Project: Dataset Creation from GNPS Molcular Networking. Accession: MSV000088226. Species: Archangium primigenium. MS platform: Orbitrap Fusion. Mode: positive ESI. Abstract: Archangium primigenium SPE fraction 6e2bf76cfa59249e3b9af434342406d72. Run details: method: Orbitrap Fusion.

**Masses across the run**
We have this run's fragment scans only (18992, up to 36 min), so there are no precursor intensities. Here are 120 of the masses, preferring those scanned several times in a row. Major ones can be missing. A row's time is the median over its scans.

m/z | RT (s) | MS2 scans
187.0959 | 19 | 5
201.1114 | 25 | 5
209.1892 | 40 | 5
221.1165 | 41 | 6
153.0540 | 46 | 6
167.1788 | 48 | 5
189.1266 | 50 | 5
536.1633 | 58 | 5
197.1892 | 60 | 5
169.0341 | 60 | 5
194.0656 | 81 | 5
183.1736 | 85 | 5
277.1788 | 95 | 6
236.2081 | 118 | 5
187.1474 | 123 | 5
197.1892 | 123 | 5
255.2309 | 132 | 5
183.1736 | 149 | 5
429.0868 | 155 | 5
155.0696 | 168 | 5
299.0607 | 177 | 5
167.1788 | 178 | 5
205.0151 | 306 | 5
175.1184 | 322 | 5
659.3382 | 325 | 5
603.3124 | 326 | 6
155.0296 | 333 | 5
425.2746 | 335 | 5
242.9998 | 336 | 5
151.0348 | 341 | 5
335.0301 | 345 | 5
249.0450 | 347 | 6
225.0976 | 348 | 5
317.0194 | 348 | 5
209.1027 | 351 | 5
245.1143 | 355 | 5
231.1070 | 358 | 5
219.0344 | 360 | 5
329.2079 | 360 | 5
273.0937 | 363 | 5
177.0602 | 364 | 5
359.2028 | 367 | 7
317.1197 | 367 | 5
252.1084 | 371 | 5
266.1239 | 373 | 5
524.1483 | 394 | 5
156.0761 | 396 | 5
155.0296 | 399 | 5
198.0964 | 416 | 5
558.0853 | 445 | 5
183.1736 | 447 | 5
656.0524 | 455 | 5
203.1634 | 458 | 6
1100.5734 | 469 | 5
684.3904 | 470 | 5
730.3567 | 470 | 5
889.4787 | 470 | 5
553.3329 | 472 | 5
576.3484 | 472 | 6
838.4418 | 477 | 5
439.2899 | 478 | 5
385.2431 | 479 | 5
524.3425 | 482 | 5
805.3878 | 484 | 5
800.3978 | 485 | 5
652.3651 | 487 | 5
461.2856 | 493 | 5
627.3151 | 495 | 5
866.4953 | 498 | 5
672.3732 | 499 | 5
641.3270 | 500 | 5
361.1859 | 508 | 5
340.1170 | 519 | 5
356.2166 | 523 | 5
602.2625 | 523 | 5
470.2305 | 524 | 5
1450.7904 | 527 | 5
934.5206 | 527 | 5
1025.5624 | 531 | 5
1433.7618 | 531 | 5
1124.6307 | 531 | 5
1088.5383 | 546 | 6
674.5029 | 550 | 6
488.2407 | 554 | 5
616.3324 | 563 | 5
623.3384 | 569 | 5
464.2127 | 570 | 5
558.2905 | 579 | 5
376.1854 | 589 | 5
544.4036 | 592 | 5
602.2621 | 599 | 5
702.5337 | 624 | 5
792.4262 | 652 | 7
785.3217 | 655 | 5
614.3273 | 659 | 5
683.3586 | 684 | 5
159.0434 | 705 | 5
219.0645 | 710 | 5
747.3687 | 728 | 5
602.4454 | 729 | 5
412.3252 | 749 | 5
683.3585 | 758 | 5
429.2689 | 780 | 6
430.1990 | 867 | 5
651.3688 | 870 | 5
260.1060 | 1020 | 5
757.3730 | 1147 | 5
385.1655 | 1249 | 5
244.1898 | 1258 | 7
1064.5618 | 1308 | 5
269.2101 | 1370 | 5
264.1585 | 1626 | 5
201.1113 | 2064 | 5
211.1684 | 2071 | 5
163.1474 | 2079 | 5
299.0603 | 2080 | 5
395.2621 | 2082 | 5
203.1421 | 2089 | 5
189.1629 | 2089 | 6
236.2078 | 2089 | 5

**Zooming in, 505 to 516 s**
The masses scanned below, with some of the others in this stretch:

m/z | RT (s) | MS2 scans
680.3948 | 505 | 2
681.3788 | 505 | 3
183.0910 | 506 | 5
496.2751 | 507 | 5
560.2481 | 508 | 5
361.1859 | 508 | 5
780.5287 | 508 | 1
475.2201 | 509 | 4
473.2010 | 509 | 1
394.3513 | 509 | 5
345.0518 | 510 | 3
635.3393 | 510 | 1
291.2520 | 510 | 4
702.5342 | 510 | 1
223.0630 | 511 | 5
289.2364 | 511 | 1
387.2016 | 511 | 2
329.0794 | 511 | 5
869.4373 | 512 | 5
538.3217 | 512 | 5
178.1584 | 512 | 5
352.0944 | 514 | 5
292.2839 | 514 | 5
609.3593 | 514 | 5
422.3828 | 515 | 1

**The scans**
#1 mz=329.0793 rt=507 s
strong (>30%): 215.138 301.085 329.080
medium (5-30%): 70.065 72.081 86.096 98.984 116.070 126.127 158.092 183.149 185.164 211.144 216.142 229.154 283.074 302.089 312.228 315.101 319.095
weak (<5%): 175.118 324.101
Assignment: Losses from the precursor: CO to 301.085, CH2O2 to 283.074. Small ions: 126.127 C8H16N+, 116.070 C5H10NO2+, 86.096 C5H12N+, 72.081 C4H10N+, 70.065 C4H8N+. Possible markers: 86.096 (leucine or isoleucine immonium), 70.065 (proline immonium).

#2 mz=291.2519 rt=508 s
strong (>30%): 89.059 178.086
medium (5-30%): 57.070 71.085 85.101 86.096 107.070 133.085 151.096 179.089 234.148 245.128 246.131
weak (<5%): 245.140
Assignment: Small ions: 151.096 C6H15O4+, 133.085 C6H13O3+, 107.070 C4H11O3+, 89.059 C4H9O2+, 86.096 C5H12N+, 85.101 C6H13+, 71.085 C5H11+, 57.070 C4H9+. Possible markers: 89.059 (polyethylene glycol unit), 86.096 (leucine or isoleucine immonium).

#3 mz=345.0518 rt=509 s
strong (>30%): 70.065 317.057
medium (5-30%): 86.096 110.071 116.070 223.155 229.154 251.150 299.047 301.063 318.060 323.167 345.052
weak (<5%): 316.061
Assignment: Losses from the precursor: CO to 317.057, CO2 to 301.063, CH2O2 to 299.047. Small ions: 116.070 C5H10NO2+, 110.071 C5H8N3+, 86.096 C5H12N+, 70.065 C4H8N+. Possible markers: 70.065 (proline immonium). Tentative formulas, best first: C16H13N2O5S+, score 0.15.

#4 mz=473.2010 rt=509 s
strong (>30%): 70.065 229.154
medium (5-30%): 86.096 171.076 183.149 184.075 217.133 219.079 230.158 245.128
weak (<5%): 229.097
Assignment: Small ions: 171.076 C7H11N2O3+, 86.096 C5H12N+, 70.065 C4H8N+. Possible markers: 70.065 (proline immonium). Tentative formulas, best first: C23H29N4O7+, score 0.30.

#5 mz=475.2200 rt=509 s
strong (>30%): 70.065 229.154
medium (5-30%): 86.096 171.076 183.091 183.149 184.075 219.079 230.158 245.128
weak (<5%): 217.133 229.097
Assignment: Composition C20H35N4O7S+; not identified further.
Fragment ions:
  70.065 C4H8N+
  86.096 C5H12N+
  171.076 C7H11N2O3+
  183.149 C10H19N2O+
  217.133 C13H17N2O+
  229.097 C13H13N2O2+
  229.154 C11H21N2O3+
  245.128 C14H17N2O2+

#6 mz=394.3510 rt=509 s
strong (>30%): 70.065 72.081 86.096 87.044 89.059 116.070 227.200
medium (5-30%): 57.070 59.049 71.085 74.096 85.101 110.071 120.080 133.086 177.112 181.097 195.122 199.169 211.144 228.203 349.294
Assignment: Tentative composition C21H48NO5+.
Fragment ions:
  57.070 C4H9+
  59.049 C3H7O+
  71.085 C5H11+
  85.101 C6H13+
  87.044 C4H7O2+
  195.122 C8H19O5+
  199.169 C12H23O2+
  349.294 C19H41O5+

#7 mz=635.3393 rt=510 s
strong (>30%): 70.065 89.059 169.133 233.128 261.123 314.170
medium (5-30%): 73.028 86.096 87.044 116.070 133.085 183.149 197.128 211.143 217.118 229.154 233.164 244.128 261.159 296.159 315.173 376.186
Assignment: Small ions: 169.133 C9H17N2O+, 133.085 C6H13O3+, 116.070 C5H10NO2+, 89.059 C4H9O2+, 87.044 C4H7O2+, 86.096 C5H12N+, 73.028 C3H5O2+, 70.065 C4H8N+. Possible markers: 133.085 (polyethylene glycol unit), 89.059 (polyethylene glycol unit), 86.096 (leucine or isoleucine immonium).

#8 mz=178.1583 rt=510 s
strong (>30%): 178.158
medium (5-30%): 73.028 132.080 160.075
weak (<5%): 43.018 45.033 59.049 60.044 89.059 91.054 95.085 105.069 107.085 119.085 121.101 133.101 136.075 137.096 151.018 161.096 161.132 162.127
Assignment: Likely formula C12H19N ([M+H]+, ion C12H20N+).

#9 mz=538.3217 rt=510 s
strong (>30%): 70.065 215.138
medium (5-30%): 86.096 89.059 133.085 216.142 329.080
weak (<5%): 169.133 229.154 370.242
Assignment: Likely formula C26H43N5O7 ([M+H]+, ion C26H44N5O7+). Likely class: Polypeptides.
Fragment ions:
  70.065 C4H8N+
  86.096 C5H12N+
  169.133 C9H17N2O+
  215.138 C10H19N2O3+
  229.154 C11H21N2O3+

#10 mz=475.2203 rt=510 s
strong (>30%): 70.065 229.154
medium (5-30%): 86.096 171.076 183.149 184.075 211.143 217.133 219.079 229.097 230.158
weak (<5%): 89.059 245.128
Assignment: Likely formula C20H34N4O7S ([M+H]+, ion C20H35N4O7S+).
Candidates for C20H34N4O7S [M+H]+, with the chance of each:
  CCC(C)C(NC(=O)C1CCCN1C(=O)C(CCSC)NC(=O)C(N)CC(=O)O)C(=O)O (in silico) 8%
  CSCCC(NC(=O)C(N)CC(=O)O)C(=O)N1CCCC1C(=O)NC(CC(C)C)C(=O)O (in silico) 4%
  not listed 88%
Fragment ions:
  70.065 C4H8N+
  86.096 C5H12N+
  89.059 C4H9O2+
  171.076 C7H11N2O3+
  183.149 C10H19N2O+
  211.143 C11H19N2O2+
  217.133 C13H17N2O+
  229.097 C13H13N2O2+
  229.154 C11H21N2O3+
  245.128 C14H17N2O2+

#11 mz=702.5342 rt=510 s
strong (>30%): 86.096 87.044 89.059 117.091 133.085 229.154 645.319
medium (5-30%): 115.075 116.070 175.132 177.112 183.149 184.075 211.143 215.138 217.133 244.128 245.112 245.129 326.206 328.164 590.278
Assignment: Tentative composition C35H76NO12+.
Fragment ions:
  87.044 C4H7O2+
  89.059 C4H9O2+
  115.075 C6H11O2+
  117.091 C6H13O2+
  133.085 C6H13O3+
  175.132 C9H19O3+
  177.112 C8H17O4+
  184.075 C12H10NO+

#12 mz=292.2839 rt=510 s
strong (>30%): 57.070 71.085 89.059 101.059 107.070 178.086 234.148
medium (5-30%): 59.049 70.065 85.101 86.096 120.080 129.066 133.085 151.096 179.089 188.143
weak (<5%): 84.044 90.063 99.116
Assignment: Likely formula C16H34O3 ([M+NH4]+, ion C16H38NO3+). Likely class: Organooxygen compounds.
Candidates for C16H34O3 [M+NH4]+, with the chance of each:
  2-(2-dodecoxyethoxy)ethanol, CCCCCCCCCCCCOCCOCCO 10%
  not listed 90%
Fragment ions:
  57.070 C4H9+
  59.049 C3H7O+
  71.085 C5H11+
  85.101 C6H13+
  99.116 C7H15+
  101.059 C5H9O2+
  107.070 C4H11O3+

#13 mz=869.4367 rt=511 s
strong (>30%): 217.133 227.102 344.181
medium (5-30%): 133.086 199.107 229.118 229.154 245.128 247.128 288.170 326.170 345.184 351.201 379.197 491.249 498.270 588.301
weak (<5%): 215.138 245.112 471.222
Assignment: Tentative composition C42H61N8O12+.
Fragment ions:
  199.107 C9H15N2O3+
  215.138 C10H19N2O3+
  217.133 C13H17N2O+
  227.102 C10H15N2O4+
  229.118 C10H17N2O4+
  229.154 C11H21N2O3+
  245.112 C10H17N2O5+
  245.128 C14H17N2O2+
  288.170 C16H22N3O2+
  326.170 C15H24N3O5+
  344.181 C15H26N3O6+
  351.201 C17H27N4O4+
  498.270 C26H36N5O5+

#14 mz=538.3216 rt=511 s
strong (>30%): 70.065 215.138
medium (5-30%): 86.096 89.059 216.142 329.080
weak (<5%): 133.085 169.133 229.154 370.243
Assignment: Likely formula C26H43N5O7 ([M+H]+, ion C26H44N5O7+). Likely class: Polypeptides.
Fragment ions:
  70.065 C4H8N+
  86.096 C5H12N+
  169.133 C9H17N2O+
  215.138 C10H19N2O3+
  229.154 C11H21N2O3+
  370.243 C17H32N5O4+

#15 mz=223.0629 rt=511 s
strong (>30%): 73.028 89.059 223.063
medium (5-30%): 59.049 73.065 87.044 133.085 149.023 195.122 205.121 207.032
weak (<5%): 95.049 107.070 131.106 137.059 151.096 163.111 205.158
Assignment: Small ions: 133.085 C6H13O3+, 89.059 C4H9O2+, 87.044 C4H7O2+, 73.065 C4H9O+, 73.028 C3H5O2+, 59.049 C3H7O+. Possible markers: 133.085 (polyethylene glycol unit), 89.059 (polyethylene glycol unit).

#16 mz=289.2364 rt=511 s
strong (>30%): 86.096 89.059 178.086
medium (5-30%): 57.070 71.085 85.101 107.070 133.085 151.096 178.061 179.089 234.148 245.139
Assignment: Small ions: 151.096 C6H15O4+, 133.085 C6H13O3+, 107.070 C4H11O3+, 89.059 C4H9O2+, 86.096 C5H12N+, 85.101 C6H13+, 71.085 C5H11+, 57.070 C4H9+. Possible markers: 89.059 (polyethylene glycol unit), 86.096 (leucine or isoleucine immonium).

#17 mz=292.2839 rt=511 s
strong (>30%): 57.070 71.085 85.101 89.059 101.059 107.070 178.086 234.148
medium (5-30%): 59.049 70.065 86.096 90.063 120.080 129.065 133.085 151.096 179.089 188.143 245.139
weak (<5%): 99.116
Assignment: Composition C16H38NO3+; not identified further. Likely class: Organooxygen compounds.
Fragment ions:
  57.070 C4H9+
  59.049 C3H7O+
  71.085 C5H11+
  85.101 C6H13+
  99.116 C7H15+
  101.059 C5H9O2+
  107.070 C4H11O3+

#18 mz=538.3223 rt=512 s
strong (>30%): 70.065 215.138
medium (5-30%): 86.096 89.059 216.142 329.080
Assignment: Likely formula C26H43N5O7 ([M+H]+, ion C26H44N5O7+). Likely class: Polypeptides.
Fragment ions:
  70.065 C4H8N+
  86.096 C5H12N+
  215.138 C10H19N2O3+

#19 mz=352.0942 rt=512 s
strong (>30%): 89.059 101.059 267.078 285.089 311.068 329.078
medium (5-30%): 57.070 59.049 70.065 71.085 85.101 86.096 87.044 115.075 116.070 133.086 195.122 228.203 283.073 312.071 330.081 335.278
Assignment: Small ions: 133.086 C6H13O3+, 116.070 C5H10NO2+, 115.075 C6H11O2+, 101.059 C5H9O2+, 89.059 C4H9O2+, 87.044 C4H7O2+, 86.096 C5H12N+, 85.101 C6H13+, 71.085 C5H11+, 70.065 C4H8N+, 59.049 C3H7O+, 57.070 C4H9+. Possible markers: 133.086 (polyethylene glycol unit), 89.059 (polyethylene glycol unit), 70.065 (proline immonium).

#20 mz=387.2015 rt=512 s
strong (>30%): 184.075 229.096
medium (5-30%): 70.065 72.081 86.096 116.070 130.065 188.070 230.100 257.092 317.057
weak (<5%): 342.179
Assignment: Tentative formulas, best first: C20H27N4O4+, score 0.86. Top candidate: [M+H]+ of C20H26N4O4. Assuming C20H27N4O4+: fragment formulas: 257.092 C14H13N2O3+, 229.096 C13H13N2O2+, 188.070 C11H10NO2+, 184.075 C12H10NO+, 130.065 C9H8N+, 116.070 C5H10NO2+, 86.096 C5H12N+, 72.081 C4H10N+, 70.065 C4H8N+.

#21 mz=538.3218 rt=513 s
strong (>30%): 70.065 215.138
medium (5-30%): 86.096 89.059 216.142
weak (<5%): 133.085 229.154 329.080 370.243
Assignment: Likely formula C26H43N5O7 ([M+H]+, ion C26H44N5O7+). Likely class: Polypeptides.
Fragment ions:
  70.065 C4H8N+
  86.096 C5H12N+
  215.138 C10H19N2O3+
  229.154 C11H21N2O3+
  370.243 C17H32N5O4+

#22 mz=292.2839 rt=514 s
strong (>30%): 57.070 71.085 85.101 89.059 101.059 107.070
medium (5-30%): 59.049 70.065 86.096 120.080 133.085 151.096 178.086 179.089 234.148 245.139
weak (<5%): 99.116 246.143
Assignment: Composition C16H38NO3+; not identified further. Likely class: Organooxygen compounds.
Fragment ions:
  57.070 C4H9+
  59.049 C3H7O+
  71.085 C5H11+
  85.101 C6H13+
  99.116 C7H15+
  101.059 C5H9O2+
  107.070 C4H11O3+

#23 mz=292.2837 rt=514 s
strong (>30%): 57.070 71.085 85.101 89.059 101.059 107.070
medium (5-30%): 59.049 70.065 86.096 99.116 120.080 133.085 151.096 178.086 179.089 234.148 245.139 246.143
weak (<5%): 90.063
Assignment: Composition C16H38NO3+; not identified further. Likely class: Organooxygen compounds.
Fragment ions:
  57.070 C4H9+
  59.049 C3H7O+
  71.085 C5H11+
  85.101 C6H13+
  99.116 C7H15+
  101.059 C5H9O2+
  107.070 C4H11O3+

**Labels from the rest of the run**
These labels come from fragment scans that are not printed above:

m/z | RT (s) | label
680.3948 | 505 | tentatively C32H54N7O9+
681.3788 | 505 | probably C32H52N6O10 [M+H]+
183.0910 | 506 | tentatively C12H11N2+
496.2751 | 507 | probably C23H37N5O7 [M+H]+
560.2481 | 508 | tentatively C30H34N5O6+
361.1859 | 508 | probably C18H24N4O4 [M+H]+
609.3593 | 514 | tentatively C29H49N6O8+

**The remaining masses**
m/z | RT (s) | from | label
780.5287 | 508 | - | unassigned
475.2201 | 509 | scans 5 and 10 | probably C20H34N4O7S [M+H]+
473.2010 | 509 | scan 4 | unassigned
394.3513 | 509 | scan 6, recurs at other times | tentatively C21H48NO5+ (perhaps background, or a peak's tail)
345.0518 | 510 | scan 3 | unassigned
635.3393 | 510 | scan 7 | unassigned
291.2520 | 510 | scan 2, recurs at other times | unassigned (perhaps background, or a peak's tail)
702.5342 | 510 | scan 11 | tentatively C35H76NO12+
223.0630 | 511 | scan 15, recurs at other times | unassigned (perhaps background, or a peak's tail)
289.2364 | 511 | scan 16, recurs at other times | unassigned (perhaps background, or a peak's tail)
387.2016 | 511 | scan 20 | unassigned
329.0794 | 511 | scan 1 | unassigned
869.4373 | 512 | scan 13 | tentatively C42H61N8O12+
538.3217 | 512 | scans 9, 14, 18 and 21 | probably C26H43N5O7 [M+H]+
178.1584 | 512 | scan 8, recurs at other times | probably C12H19N [M+H]+ (perhaps background, or a peak's tail)
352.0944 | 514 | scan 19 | unassigned
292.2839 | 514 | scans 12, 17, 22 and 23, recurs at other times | probably C16H34O3 [M+NH4]+ (perhaps background, or a peak's tail)
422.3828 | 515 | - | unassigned